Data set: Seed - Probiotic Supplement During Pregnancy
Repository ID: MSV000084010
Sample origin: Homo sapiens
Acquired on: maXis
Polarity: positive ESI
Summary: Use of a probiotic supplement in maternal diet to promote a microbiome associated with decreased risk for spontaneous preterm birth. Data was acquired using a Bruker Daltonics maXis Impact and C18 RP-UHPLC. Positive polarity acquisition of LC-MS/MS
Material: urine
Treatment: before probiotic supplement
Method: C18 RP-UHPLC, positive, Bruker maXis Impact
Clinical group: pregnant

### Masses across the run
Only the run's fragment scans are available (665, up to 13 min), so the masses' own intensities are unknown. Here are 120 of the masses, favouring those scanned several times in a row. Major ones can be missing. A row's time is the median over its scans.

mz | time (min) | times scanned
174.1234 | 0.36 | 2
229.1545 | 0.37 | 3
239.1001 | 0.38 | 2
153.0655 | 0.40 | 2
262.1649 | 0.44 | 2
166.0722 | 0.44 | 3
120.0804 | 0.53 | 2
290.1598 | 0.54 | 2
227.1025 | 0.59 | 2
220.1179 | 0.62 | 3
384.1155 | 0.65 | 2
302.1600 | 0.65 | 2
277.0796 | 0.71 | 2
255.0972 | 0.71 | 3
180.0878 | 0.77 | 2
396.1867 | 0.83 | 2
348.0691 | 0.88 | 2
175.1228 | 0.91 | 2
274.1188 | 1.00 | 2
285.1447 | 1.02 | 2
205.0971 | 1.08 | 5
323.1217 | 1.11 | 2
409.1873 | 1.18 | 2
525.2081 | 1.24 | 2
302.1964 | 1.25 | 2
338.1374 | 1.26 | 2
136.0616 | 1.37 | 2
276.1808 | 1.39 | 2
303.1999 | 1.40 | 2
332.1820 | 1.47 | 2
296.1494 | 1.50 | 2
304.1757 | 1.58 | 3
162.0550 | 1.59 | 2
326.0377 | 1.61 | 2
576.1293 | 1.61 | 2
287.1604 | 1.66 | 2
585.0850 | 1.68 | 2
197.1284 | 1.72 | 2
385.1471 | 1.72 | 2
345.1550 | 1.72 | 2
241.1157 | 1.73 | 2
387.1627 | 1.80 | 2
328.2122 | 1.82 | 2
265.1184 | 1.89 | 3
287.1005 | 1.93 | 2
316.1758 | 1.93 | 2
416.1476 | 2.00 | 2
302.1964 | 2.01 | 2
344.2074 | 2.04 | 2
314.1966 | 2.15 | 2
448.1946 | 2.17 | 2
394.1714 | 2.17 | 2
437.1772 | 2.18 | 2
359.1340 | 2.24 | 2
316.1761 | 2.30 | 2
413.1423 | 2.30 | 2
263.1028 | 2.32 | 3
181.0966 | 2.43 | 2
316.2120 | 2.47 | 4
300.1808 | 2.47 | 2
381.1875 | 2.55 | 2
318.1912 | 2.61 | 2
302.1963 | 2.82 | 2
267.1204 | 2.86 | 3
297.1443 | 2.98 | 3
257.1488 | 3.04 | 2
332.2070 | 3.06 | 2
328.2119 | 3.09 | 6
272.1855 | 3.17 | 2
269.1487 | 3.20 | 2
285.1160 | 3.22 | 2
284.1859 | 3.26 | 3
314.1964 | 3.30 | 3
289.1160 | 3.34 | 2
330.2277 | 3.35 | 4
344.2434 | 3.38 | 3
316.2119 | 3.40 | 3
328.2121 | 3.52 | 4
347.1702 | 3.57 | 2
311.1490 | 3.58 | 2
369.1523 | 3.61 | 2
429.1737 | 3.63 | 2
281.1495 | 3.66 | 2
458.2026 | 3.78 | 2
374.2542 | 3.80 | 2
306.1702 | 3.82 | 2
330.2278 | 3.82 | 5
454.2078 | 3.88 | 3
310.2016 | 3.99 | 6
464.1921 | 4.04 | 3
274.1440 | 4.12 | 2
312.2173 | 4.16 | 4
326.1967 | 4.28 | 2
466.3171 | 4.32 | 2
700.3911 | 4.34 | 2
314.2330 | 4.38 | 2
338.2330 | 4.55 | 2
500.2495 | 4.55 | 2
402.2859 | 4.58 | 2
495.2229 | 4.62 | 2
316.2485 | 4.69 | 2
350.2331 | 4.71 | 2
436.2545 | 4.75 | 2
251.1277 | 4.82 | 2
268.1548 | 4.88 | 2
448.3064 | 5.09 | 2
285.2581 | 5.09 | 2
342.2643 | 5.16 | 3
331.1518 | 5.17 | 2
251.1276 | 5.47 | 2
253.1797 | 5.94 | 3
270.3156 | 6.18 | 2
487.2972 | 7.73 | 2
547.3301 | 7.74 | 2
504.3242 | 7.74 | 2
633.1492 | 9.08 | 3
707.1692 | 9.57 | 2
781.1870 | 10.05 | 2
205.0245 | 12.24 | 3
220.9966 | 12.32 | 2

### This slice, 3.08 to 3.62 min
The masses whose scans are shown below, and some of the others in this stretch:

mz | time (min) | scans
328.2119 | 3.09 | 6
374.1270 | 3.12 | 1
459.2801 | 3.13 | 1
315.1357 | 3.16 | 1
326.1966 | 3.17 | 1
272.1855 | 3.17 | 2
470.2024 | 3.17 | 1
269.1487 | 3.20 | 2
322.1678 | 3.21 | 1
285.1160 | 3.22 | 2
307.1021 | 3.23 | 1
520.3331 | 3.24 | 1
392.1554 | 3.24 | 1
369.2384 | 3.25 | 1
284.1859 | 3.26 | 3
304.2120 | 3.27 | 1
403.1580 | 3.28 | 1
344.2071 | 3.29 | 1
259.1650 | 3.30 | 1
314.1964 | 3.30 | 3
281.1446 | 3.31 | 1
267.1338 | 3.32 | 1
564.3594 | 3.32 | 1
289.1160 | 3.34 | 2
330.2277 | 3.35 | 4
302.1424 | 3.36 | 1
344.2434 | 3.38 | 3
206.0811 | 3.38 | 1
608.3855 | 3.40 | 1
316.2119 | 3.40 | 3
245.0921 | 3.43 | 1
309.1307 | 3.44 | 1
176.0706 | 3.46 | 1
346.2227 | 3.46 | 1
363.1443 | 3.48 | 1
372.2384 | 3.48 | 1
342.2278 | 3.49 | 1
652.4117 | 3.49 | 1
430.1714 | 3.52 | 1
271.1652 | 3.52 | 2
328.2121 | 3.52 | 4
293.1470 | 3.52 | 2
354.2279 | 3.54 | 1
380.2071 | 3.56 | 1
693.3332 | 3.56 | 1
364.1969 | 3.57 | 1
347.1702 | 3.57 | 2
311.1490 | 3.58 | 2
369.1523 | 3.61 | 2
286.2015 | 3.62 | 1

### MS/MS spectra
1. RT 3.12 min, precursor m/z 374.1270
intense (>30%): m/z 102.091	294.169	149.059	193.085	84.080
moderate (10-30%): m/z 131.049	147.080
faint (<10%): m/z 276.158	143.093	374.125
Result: Likely formula C16H23NO7S ([M+H]+, ion C16H24NO7S+). (p = 0.91).
Candidates for C16H23NO7S [M+H]+, with the chance of each:
  O=C(CCCCc1ccc(O)c(OS(=O)(=O)O)c1)N1CCC(O)CC1 (0.46)
  O=C(CCCCc1ccc(O)c(OS(=O)(=O)O)c1)N1CCCC(O)C1 (in silico) (0.03)
  not listed (0.51)
Peak formulas, by exact mass:
  84.080 C5H10N+
  102.091 C5H12NO+
  131.049 C9H7O+
  147.080 C10H11O+
  149.059 C9H9O2+
  193.085 C11H13O3+
  276.158 C16H22NO3+
  294.169 C16H24NO4+
  374.125 C16H24NO7S+ (precursor)

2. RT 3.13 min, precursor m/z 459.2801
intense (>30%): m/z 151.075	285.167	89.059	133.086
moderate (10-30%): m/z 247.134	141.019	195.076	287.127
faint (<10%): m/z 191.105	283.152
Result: [M+H]+ of C20H42O11, probably decaethylene glycol, OCCOCCOCCOCCOCCOCCOCCOCCOCCOCCO. This scan alone may not settle the call. (p = 0.72).
Candidates for C20H42O11 [M+H]+, with the chance of each:
  decaethylene glycol, OCCOCCOCCOCCOCCOCCOCCOCCOCCOCCO (0.72)
  not listed (0.28)
Peak formulas, by exact mass:
  89.059 C4H9O2+ from *CCOCCO
  133.086 C6H13O3+ from *CCOCCOCCO
  141.019 C6H5O4+
  151.075 C9H11O2+

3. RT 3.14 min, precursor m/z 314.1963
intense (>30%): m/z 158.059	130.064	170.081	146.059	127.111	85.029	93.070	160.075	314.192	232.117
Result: [M+H]+ of CAR 9:2;O, C16H27NO5 (rule-based lipid annotation).
Peak formulas, by exact mass:
  85.029 C4H5O2+
  93.070 C7H9+
  127.111 C8H15O+
  130.064 C9H8N+
  146.059 C9H8NO+
  158.059 C10H8NO+
  160.075 C10H10NO+
  170.081 C8H12NO3+
  232.117 C10H18NO5+
  314.192 C16H28NO5+ (precursor)

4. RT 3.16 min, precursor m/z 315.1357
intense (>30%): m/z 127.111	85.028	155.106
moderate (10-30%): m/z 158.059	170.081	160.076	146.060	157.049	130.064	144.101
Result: Small ions: 170.081 C8H12NO3+, 155.106 C9H15O2+, 127.111 C8H15O+, 85.028 C4H5O2+.

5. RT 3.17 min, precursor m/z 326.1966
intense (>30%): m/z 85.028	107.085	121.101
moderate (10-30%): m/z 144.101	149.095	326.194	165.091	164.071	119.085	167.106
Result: Fragments are those of a acylcarnitine. Mass fits CAR 10:3;O, C17H27NO5, as [M+H]+.
Peak formulas, by exact mass:
  85.028 C4H5O2+
  107.085 C8H11+
  119.085 C9H11+
  121.101 C9H13+
  144.101 C7H14NO2+
  164.071 C9H10NO2+
  165.091 C10H13O2+
  167.106 C10H15O2+
  326.194 C17H28NO5+ (precursor)

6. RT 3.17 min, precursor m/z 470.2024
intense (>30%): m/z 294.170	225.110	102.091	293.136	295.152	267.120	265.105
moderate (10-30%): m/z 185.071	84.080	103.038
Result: Neutral losses: C6H8O6 to 294.170. Small ions: 84.080 C5H10N+. Often a marker: 84.080 (lysine or pipecolate immonium); isomers are possible.

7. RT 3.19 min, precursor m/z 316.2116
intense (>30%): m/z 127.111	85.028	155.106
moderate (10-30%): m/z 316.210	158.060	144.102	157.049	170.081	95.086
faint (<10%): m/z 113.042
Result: Lipid: CAR 9:1;O (C16H29NO5, [M+H]+). Only the carbons, unsaturation and extra oxygens of the chain are known.
Peak formulas, by exact mass:
  85.028 C4H5O2+
  95.086 C7H11+
  127.111 C8H15O+
  144.102 C7H14NO2+
  155.106 C9H15O2+
  157.049 C7H9O4+
  158.060 C10H8NO+
  170.081 C8H12NO3+
  316.210 C16H30NO5+ (precursor)

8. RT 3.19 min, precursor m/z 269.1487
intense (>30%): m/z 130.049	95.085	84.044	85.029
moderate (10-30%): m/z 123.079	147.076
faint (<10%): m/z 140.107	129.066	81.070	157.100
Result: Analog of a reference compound (CCCC=CC(=O)NC(CCC(N)=O)C(=O)O); mass difference +26.0157, +C2H2. 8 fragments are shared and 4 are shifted. Ion C13H21N2O4+, neutral C13H20N2O4. Treat the relationship as a lead only.
Peak formulas, by exact mass:
  84.044 C4H6NO+
  85.029 C4H5O2+
  95.085 C7H11+
  123.079 C8H11O+
  129.066 C5H9N2O2+
  130.049 C5H8NO3+
  140.107 C8H14NO+
  147.076 C5H11N2O3+

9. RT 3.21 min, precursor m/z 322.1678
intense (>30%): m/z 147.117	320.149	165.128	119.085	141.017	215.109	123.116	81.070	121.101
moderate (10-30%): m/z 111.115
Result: Small ions: 147.117 C11H15+, 123.116 C9H15+, 121.101 C9H13+, 119.085 C9H11+, 81.070 C6H9+.

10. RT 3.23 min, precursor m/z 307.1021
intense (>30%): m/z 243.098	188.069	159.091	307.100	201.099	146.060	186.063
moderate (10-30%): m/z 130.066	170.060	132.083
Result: Unassigned.

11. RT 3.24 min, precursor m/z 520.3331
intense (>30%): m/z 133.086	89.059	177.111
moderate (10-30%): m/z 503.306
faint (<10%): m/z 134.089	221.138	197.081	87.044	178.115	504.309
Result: Putatively undecaethylene glycol (C22H46O12, [M+NH4]+): OCCOCCOCCOCCOCCOCCOCCOCCOCCOCCOCCO. Class: Organic oxygen compounds / Organooxygen compounds.
Peak formulas, by exact mass:
  87.044 C4H7O2+
  89.059 C4H9O2+ from *CCOCCO
  133.086 C6H13O3+ from *CCOCCOCCO
  177.111 C8H17O4+ from *CCOCCOCCOCCO
  221.138 C10H21O5+ from *CCOCCOCCOCCOCCO
  503.306 C22H47O12+

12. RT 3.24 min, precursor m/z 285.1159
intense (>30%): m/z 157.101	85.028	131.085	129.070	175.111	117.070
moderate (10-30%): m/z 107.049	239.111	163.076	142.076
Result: Likely formula C14H20O4S ([M+H]+, ion C14H21O4S+). (p = 0.79).
Peak formulas, by exact mass:
  85.028 C4H5O2+
  107.049 C7H7O+
  117.070 C9H9+
  129.070 C10H9+
  131.085 C10H11+
  142.076 C11H10+•
  157.101 C12H13+
  163.076 C10H11O2+
  175.111 C12H15O+
  239.111 C13H19O2S+

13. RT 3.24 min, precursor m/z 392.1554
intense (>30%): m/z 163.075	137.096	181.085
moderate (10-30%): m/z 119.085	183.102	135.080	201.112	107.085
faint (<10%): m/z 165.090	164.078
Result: Likely formula C16H22O10 ([M+NH4]+, ion C16H26NO10+). (p = 0.97).
Peak formulas, by exact mass:
  107.085 C8H11+
  119.085 C9H11+
  135.080 C9H11O+
  137.096 C9H13O+
  163.075 C10H11O2+
  165.090 C10H13O2+
  181.085 C10H13O3+
  183.102 C10H15O3+
  201.112 C10H17O4+

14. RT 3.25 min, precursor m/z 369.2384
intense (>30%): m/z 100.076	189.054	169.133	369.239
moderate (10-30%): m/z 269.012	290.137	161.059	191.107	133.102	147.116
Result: Tentative composition C19H33N2O5+. (p = 0.55).
Peak formulas, by exact mass:
  100.076 C5H10NO+
  133.102 C10H13+
  147.116 C11H15+
  161.059 C10H9O2+
  169.133 C9H17N2O+
  189.054 C11H9O3+
  191.107 C12H15O2+
  369.239 C19H33N2O5+ (precursor)

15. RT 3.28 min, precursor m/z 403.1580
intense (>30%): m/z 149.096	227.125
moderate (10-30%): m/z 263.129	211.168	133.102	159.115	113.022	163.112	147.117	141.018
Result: Tentative composition C16H28NaO10+. (p = 0.55).
Peak formulas, by exact mass:
  113.022 C5H5O3+
  141.018 C6H5O4+
  147.117 C11H15+
  149.096 C10H13O+
  163.112 C11H15O+
  227.125 C10H20NaO4+

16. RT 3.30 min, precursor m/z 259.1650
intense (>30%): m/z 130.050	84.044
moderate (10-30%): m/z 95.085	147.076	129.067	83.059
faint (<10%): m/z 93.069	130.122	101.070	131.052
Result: Tentatively 4-methylhexanoylglutamine, CCC(C)CCC(=O)NC(CCC(N)=O)C(=O)O or a related isomer (C12H22N2O4, [M+H]+). (p = 0.52). Class: Carboxylic acids and derivatives.
Peak formulas, by exact mass:
  83.059 C4H7N2+
  84.044 C4H6NO+
  95.085 C7H11+
  101.070 C4H9N2O+
  130.050 C5H8NO3+
  130.122 C7H16NO+
  147.076 C5H11N2O3+

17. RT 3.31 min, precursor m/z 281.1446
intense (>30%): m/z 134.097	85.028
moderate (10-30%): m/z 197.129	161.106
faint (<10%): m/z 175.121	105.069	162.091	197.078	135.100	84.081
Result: Small ions: 134.097 C9H12N+, 84.081 C5H10N+.

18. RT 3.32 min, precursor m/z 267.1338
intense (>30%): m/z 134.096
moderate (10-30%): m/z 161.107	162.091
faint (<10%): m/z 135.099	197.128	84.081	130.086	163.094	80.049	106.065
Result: Likely formula C13H18N2O4 ([M+H]+, ion C13H19N2O4+). (p = 0.89). Class: Carboxylic acids and derivatives.
Candidates for C13H18N2O4 [M+H]+, with the chance of each:
  CC(=O)NC(CCCCn1cccc1C=O)C(=O)O (in silico) (0.19)
  not listed (0.81)
Peak formulas, by exact mass:
  84.081 C5H10N+
  134.096 C9H12N+
  161.107 C10H13N2+
  162.091 C10H12NO+
  197.128 C10H17N2O2+

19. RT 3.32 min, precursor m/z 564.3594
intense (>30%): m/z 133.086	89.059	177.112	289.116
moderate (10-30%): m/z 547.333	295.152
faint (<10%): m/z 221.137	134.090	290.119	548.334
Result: The ion is C24H54NO13+. (p = 1.00). Class: Organooxygen compounds.
Peak formulas, by exact mass:
  89.059 C4H9O2+
  133.086 C6H13O3+
  177.112 C8H17O4+
  221.137 C10H21O5+
  289.116 C12H19NO7+•
  547.333 C24H51O13+

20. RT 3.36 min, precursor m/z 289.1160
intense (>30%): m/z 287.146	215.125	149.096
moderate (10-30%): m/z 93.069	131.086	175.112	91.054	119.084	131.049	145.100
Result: Comes out with scan 18, and together they fit one molecule, C13H18N2O4, as [M+H]+ there and [M+Na]+ here. That would make the ion C13H18N2NaO4+.
Peak formulas, by exact mass:
  91.054 C7H7+
  93.069 C7H9+
  131.049 C9H7O+
  131.086 C10H11+
  145.100 C11H13+
  149.096 C10H13O+
  175.112 C12H15O+

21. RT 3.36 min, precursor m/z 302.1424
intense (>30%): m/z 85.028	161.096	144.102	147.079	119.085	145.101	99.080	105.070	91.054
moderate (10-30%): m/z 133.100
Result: Tentative composition C14H24NO4S+. (p = 0.50).
Peak formulas, by exact mass:
  85.028 C4H5O2+
  91.054 C7H7+
  99.080 C6H11O+
  105.070 C8H9+
  119.085 C9H11+
  145.101 C11H13+
  147.079 C10H11O+
  161.096 C11H13O+

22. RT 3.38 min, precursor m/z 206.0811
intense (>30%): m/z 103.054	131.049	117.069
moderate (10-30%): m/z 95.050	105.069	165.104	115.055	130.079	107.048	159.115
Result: The ion is C11H12NO3+. (p = 1.00).
Peak formulas, by exact mass:
  103.054 C8H7+
  105.069 C8H9+
  107.048 C7H7O+
  115.055 C9H7+
  117.069 C9H9+
  131.049 C9H7O+

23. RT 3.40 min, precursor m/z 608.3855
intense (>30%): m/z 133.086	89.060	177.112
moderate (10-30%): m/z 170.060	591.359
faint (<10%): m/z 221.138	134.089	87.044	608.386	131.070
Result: The ion is C26H58NO14+. (p = 0.99). Class: Organooxygen compounds.
Peak formulas, by exact mass:
  87.044 C4H7O2+
  89.060 C4H9O2+
  131.070 C6H11O3+
  133.086 C6H13O3+
  170.060 C11H8NO+
  177.112 C8H17O4+
  221.138 C10H21O5+
  591.359 C26H55O14+
  608.386 C26H58NO14+ (precursor)

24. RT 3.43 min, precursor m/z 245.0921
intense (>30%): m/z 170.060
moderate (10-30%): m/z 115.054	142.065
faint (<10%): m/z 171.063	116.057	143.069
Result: Likely formula C13H12N2O3 ([M+H]+, ion C13H13N2O3+). (p = 1.00). Class: Carboxylic acids and derivatives.
Peak formulas, by exact mass:
  115.054 C9H7+
  142.065 C10H8N+
  170.060 C11H8NO+

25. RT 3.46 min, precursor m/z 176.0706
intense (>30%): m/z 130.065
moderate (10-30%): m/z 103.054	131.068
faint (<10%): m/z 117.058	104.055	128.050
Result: Likely formula C10H9NO2 ([M+H]+, ion C10H10NO2+). (p = 1.00). Class: Indoles and derivatives.
Candidates for C10H9NO2 [M+H]+, with the chance of each:
  Indole-3-acetic acid, O=C(O)Cc1c[nH]c2ccccc12 (0.35)
  not listed (0.65)
Peak formulas, by exact mass:
  103.054 C8H7+
  130.065 C9H8N+

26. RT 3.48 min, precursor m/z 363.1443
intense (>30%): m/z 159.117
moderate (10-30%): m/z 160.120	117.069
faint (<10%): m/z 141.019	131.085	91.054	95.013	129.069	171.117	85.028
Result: Tentative composition C19H23O7+. (p = 0.74).
Peak formulas, by exact mass:
  117.069 C9H9+
  141.019 C6H5O4+
  159.117 C12H15+

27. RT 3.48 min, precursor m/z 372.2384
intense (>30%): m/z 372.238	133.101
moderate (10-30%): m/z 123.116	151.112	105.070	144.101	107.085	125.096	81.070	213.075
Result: Tentative composition C19H34NO6+. (p = 0.74).
Peak formulas, by exact mass:
  81.070 C6H9+
  105.070 C8H9+
  107.085 C8H11+
  123.116 C9H15+
  125.096 C8H13O+
  133.101 C10H13+
  151.112 C10H15O+
  213.075 C10H13O5+
  372.238 C19H34NO6+ (precursor)

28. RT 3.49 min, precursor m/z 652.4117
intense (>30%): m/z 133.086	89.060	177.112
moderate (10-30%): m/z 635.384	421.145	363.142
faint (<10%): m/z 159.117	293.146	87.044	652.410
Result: [M+NH4]+ of C28H58O15, probably HO-PEG14-OH, OCCOCCOCCOCCOCCOCCOCCOCCOCCOCCOCCOCCOCCOCCO. (p = 0.82).
Candidates for C28H58O15 [M+NH4]+, with the chance of each:
  HO-PEG14-OH, OCCOCCOCCOCCOCCOCCOCCOCCOCCOCCOCCOCCOCCOCCO (0.82)
  not listed (0.18)
Peak formulas, by exact mass:
  87.044 C4H7O2+
  89.060 C4H9O2+ from *CCOCCO
  133.086 C6H13O3+ from *CCOCCOCCO
  159.117 C12H15+
  177.112 C8H17O4+ from *CCOCCOCCOCCO
  635.384 C28H59O15+
  652.410 C28H62NO15+ (precursor)

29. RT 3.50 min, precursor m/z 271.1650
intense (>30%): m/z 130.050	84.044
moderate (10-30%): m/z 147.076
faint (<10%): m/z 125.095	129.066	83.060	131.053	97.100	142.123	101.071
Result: The ion is C13H23N2O4+. (p = 1.00). Class: Carboxylic acids and derivatives.
Peak formulas, by exact mass:
  83.060 C4H7N2+
  84.044 C4H6NO+
  97.100 C7H13+
  125.095 C8H13O+
  129.066 C5H9N2O2+
  130.050 C5H8NO3+
  147.076 C5H11N2O3+

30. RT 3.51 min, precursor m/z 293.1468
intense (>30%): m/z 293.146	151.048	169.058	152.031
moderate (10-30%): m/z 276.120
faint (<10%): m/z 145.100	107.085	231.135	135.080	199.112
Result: Likely formula C13H22N2O4 ([M+Na]+, ion C13H22N2NaO4+). (p = 0.99). Class: Carboxylic acids and derivatives.
Peak formulas, by exact mass:
  107.085 C8H11+
  135.080 C9H11O+
  145.100 C11H13+
  151.048 C5H8N2NaO2+
  152.031 C5H7NNaO3+
  169.058 C5H10N2NaO3+
  276.120 C13H19NNaO4+
  293.146 C13H22N2NaO4+ (precursor)

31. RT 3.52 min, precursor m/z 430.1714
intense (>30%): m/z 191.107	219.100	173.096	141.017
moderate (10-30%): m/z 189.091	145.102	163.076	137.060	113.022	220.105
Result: Likely formula C19H24O10 ([M+NH4]+, ion C19H28NO10+). (p = 0.93).
Candidates for C19H24O10 [M+NH4]+, with the chance of each:
  CC(Cc1ccc(C(C)C(=O)OC2OC(C(=O)O)C(O)C(O)C2O)cc1)C(=O)O (0.14)
  CC(Cc1ccc(C(C)C(=O)O)cc1)C(=O)OC1OC(C(=O)O)C(O)C(O)C1O (in silico) (0.04)
  not listed (0.82)
Peak formulas, by exact mass:
  113.022 C5H5O3+
  137.060 C8H9O2+
  141.017 C6H5O4+
  145.102 C11H13+
  163.076 C10H11O2+
  173.096 C12H13O+
  189.091 C12H13O2+
  191.107 C12H15O2+
  219.100 C13H15O3+

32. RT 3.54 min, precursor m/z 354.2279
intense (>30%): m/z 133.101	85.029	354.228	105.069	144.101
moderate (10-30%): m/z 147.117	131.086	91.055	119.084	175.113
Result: acylcarnitine; CAR 12:3;O; C19H31NO5; [M+H]+. Only the carbons, unsaturation and extra oxygens of the chain are known.
Peak formulas, by exact mass:
  85.029 C4H5O2+
  91.055 C7H7+
  105.069 C8H9+
  119.084 C9H11+
  131.086 C10H11+
  133.101 C10H13+
  144.101 C7H14NO2+
  147.117 C11H15+
  354.228 C19H32NO5+ (precursor)

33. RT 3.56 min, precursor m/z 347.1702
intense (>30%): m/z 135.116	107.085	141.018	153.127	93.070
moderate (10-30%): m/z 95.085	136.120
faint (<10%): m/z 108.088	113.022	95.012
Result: Likely formula C16H26O8 ([M+H]+, ion C16H27O8+). (p = 0.86).
Peak formulas, by exact mass:
  93.070 C7H9+
  95.012 C5H3O2+
  95.085 C7H11+
  107.085 C8H11+
  113.022 C5H5O3+
  135.116 C10H15+
  141.018 C6H5O4+
  153.127 C10H17O+

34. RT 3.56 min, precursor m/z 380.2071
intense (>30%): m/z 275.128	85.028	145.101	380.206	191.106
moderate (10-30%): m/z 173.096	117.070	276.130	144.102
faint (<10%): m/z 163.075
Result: Likely formula C20H29NO6 ([M+H]+, ion C20H30NO6+). (p = 0.94). Class: Fatty Acyls.
Candidates for C20H29NO6 [M+H]+, with the chance of each:
  CC(Cc1ccc(C(C)C(=O)O)cc1)C(=O)OC(CC(=O)[O-])C[N+](C)(C)C (in silico) (0.12)
  CC(Cc1ccc(C(C)C(=O)OC(CC(=O)[O-])C[N+](C)(C)C)cc1)C(=O)O (in silico) (0.06)
  not listed (0.82)
Peak formulas, by exact mass:
  85.028 C4H5O2+
  117.070 C9H9+
  144.102 C7H14NO2+
  145.101 C11H13+
  163.075 C10H11O2+
  173.096 C12H13O+
  191.106 C12H15O2+
  275.128 C16H19O4+
  380.206 C20H30NO6+ (precursor)

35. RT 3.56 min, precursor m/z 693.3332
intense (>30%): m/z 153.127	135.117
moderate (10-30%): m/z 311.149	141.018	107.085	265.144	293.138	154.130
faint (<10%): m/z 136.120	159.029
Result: Elutes with scan 33, and the two masses fit one molecule, C16H26O8, as [M+H]+ there and [2M+H]+ here. That would make the ion C32H53O16+.
Peak formulas, by exact mass:
  107.085 C8H11+
  135.117 C10H15+
  141.018 C6H5O4+
  153.127 C10H17O+
  159.029 C6H7O5+
  265.144 C15H21O4+
  293.138 C16H21O5+
  311.149 C16H23O6+

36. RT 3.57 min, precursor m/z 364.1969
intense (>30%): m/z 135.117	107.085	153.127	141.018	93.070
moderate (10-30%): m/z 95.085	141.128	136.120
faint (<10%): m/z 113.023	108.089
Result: Appears at about the same time as scan 33, and together they fit one molecule, C16H26O8, as [M+H]+ there and [M+NH4]+ here. That would make the ion C16H30NO8+.
Peak formulas, by exact mass:
  93.070 C7H9+
  95.085 C7H11+
  107.085 C8H11+
  135.117 C10H15+
  141.018 C6H5O4+
  153.127 C10H17O+

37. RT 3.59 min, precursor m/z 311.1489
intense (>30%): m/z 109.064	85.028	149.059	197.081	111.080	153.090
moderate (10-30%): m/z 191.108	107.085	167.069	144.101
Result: The ion is C16H23O6+. This scan alone may not settle the call. (p = 0.98).
Peak formulas, by exact mass:
  85.028 C4H5O2+
  107.085 C8H11+
  109.064 C7H9O+
  111.080 C7H11O+
  149.059 C9H9O2+
  153.090 C9H13O2+
  167.069 C9H11O3+
  197.081 C10H13O4+

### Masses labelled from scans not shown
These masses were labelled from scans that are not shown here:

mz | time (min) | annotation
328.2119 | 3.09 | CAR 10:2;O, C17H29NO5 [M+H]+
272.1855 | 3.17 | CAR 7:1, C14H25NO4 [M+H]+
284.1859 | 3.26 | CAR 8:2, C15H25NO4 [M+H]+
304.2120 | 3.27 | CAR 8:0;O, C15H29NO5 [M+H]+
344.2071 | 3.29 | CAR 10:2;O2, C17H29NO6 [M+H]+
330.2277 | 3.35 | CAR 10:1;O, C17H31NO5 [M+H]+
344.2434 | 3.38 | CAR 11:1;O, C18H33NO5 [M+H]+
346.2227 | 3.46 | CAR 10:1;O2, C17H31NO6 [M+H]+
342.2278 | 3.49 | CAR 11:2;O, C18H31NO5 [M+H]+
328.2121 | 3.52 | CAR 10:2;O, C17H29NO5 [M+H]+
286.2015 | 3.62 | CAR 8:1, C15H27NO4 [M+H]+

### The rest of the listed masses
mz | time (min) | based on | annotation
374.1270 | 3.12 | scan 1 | probably C16H23NO7S [M+H]+
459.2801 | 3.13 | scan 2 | likely decaethylene glycol, C20H42O11 [M+H]+, usually a lab contaminant
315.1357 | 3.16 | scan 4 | no label
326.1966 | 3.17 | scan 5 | CAR 10:3;O, C17H27NO5 [M+H]+
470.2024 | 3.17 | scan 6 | no label
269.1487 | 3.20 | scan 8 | C13H21N2O4+
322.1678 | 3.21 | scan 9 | no label
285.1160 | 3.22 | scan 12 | probably C14H20O4S [M+H]+
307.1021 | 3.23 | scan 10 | no label
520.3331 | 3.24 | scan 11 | putatively undecaethylene glycol, C22H46O12 [M+NH4]+, usually a lab contaminant
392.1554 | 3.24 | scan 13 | probably C16H22O10 [M+NH4]+
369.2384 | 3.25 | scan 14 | tentatively C19H33N2O5+
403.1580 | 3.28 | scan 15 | tentatively C16H28NaO10+
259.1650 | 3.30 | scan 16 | tentatively 4-methylhexanoylglutamine or an isomer, C12H22N2O4 [M+H]+
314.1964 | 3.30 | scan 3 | CAR 9:2;O, C16H27NO5 [M+H]+
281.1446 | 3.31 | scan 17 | no label
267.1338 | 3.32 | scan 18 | probably C13H18N2O4 [M+H]+
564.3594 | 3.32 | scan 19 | C24H54NO13+
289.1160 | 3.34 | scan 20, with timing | probably [M+Na]+ of the molecule that gives 267.1338 (C13H18N2O4)
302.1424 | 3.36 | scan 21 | tentatively C14H24NO4S+
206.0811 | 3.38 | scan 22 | C11H12NO3+
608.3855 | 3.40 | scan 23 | C26H58NO14+
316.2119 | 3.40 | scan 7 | CAR 9:1;O, C16H29NO5 [M+H]+
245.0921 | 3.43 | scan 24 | probably C13H12N2O3 [M+H]+
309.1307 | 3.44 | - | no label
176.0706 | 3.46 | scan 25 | probably C10H9NO2 [M+H]+
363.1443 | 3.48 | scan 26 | tentatively C19H23O7+
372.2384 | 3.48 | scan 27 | tentatively C19H34NO6+
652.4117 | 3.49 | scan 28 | likely HO-PEG14-OH, C28H58O15 [M+NH4]+, usually a lab contaminant
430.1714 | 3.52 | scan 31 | probably C19H24O10 [M+NH4]+
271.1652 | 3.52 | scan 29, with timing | probably [M+H]+ of the molecule that gives 293.1470 (C13H22N2O4)
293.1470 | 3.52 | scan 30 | probably C13H22N2O4 [M+Na]+
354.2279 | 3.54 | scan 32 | CAR 12:3;O, C19H31NO5 [M+H]+
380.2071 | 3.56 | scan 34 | probably C20H29NO6 [M+H]+
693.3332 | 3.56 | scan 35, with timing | probably [2M+H]+ of the molecule that gives 347.1702 (C16H26O8)
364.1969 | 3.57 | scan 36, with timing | probably [M+NH4]+ of the molecule that gives 347.1702 (C16H26O8)
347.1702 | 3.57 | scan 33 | probably C16H26O8 [M+H]+
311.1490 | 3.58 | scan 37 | probably C16H23O6+
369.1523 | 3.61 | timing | probably [M+Na]+ of the molecule that gives 347.1702 (C16H26O8)

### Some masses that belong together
- At 3.32 min, 2 masses probably come from one molecule, C13H18N2O4: 267.1338 [M+H]+ and 289.1160 [M+Na]+.
- At 3.52 min, 2 masses probably come from one molecule, C13H22N2O4: 293.1470 [M+Na]+ and 271.1652 [M+H]+.
- At 3.57 min, 4 masses probably come from one molecule, C16H26O8: 347.1702 [M+H]+, 369.1523 [M+Na]+, 364.1969 [M+NH4]+ and 693.3332 [2M+H]+.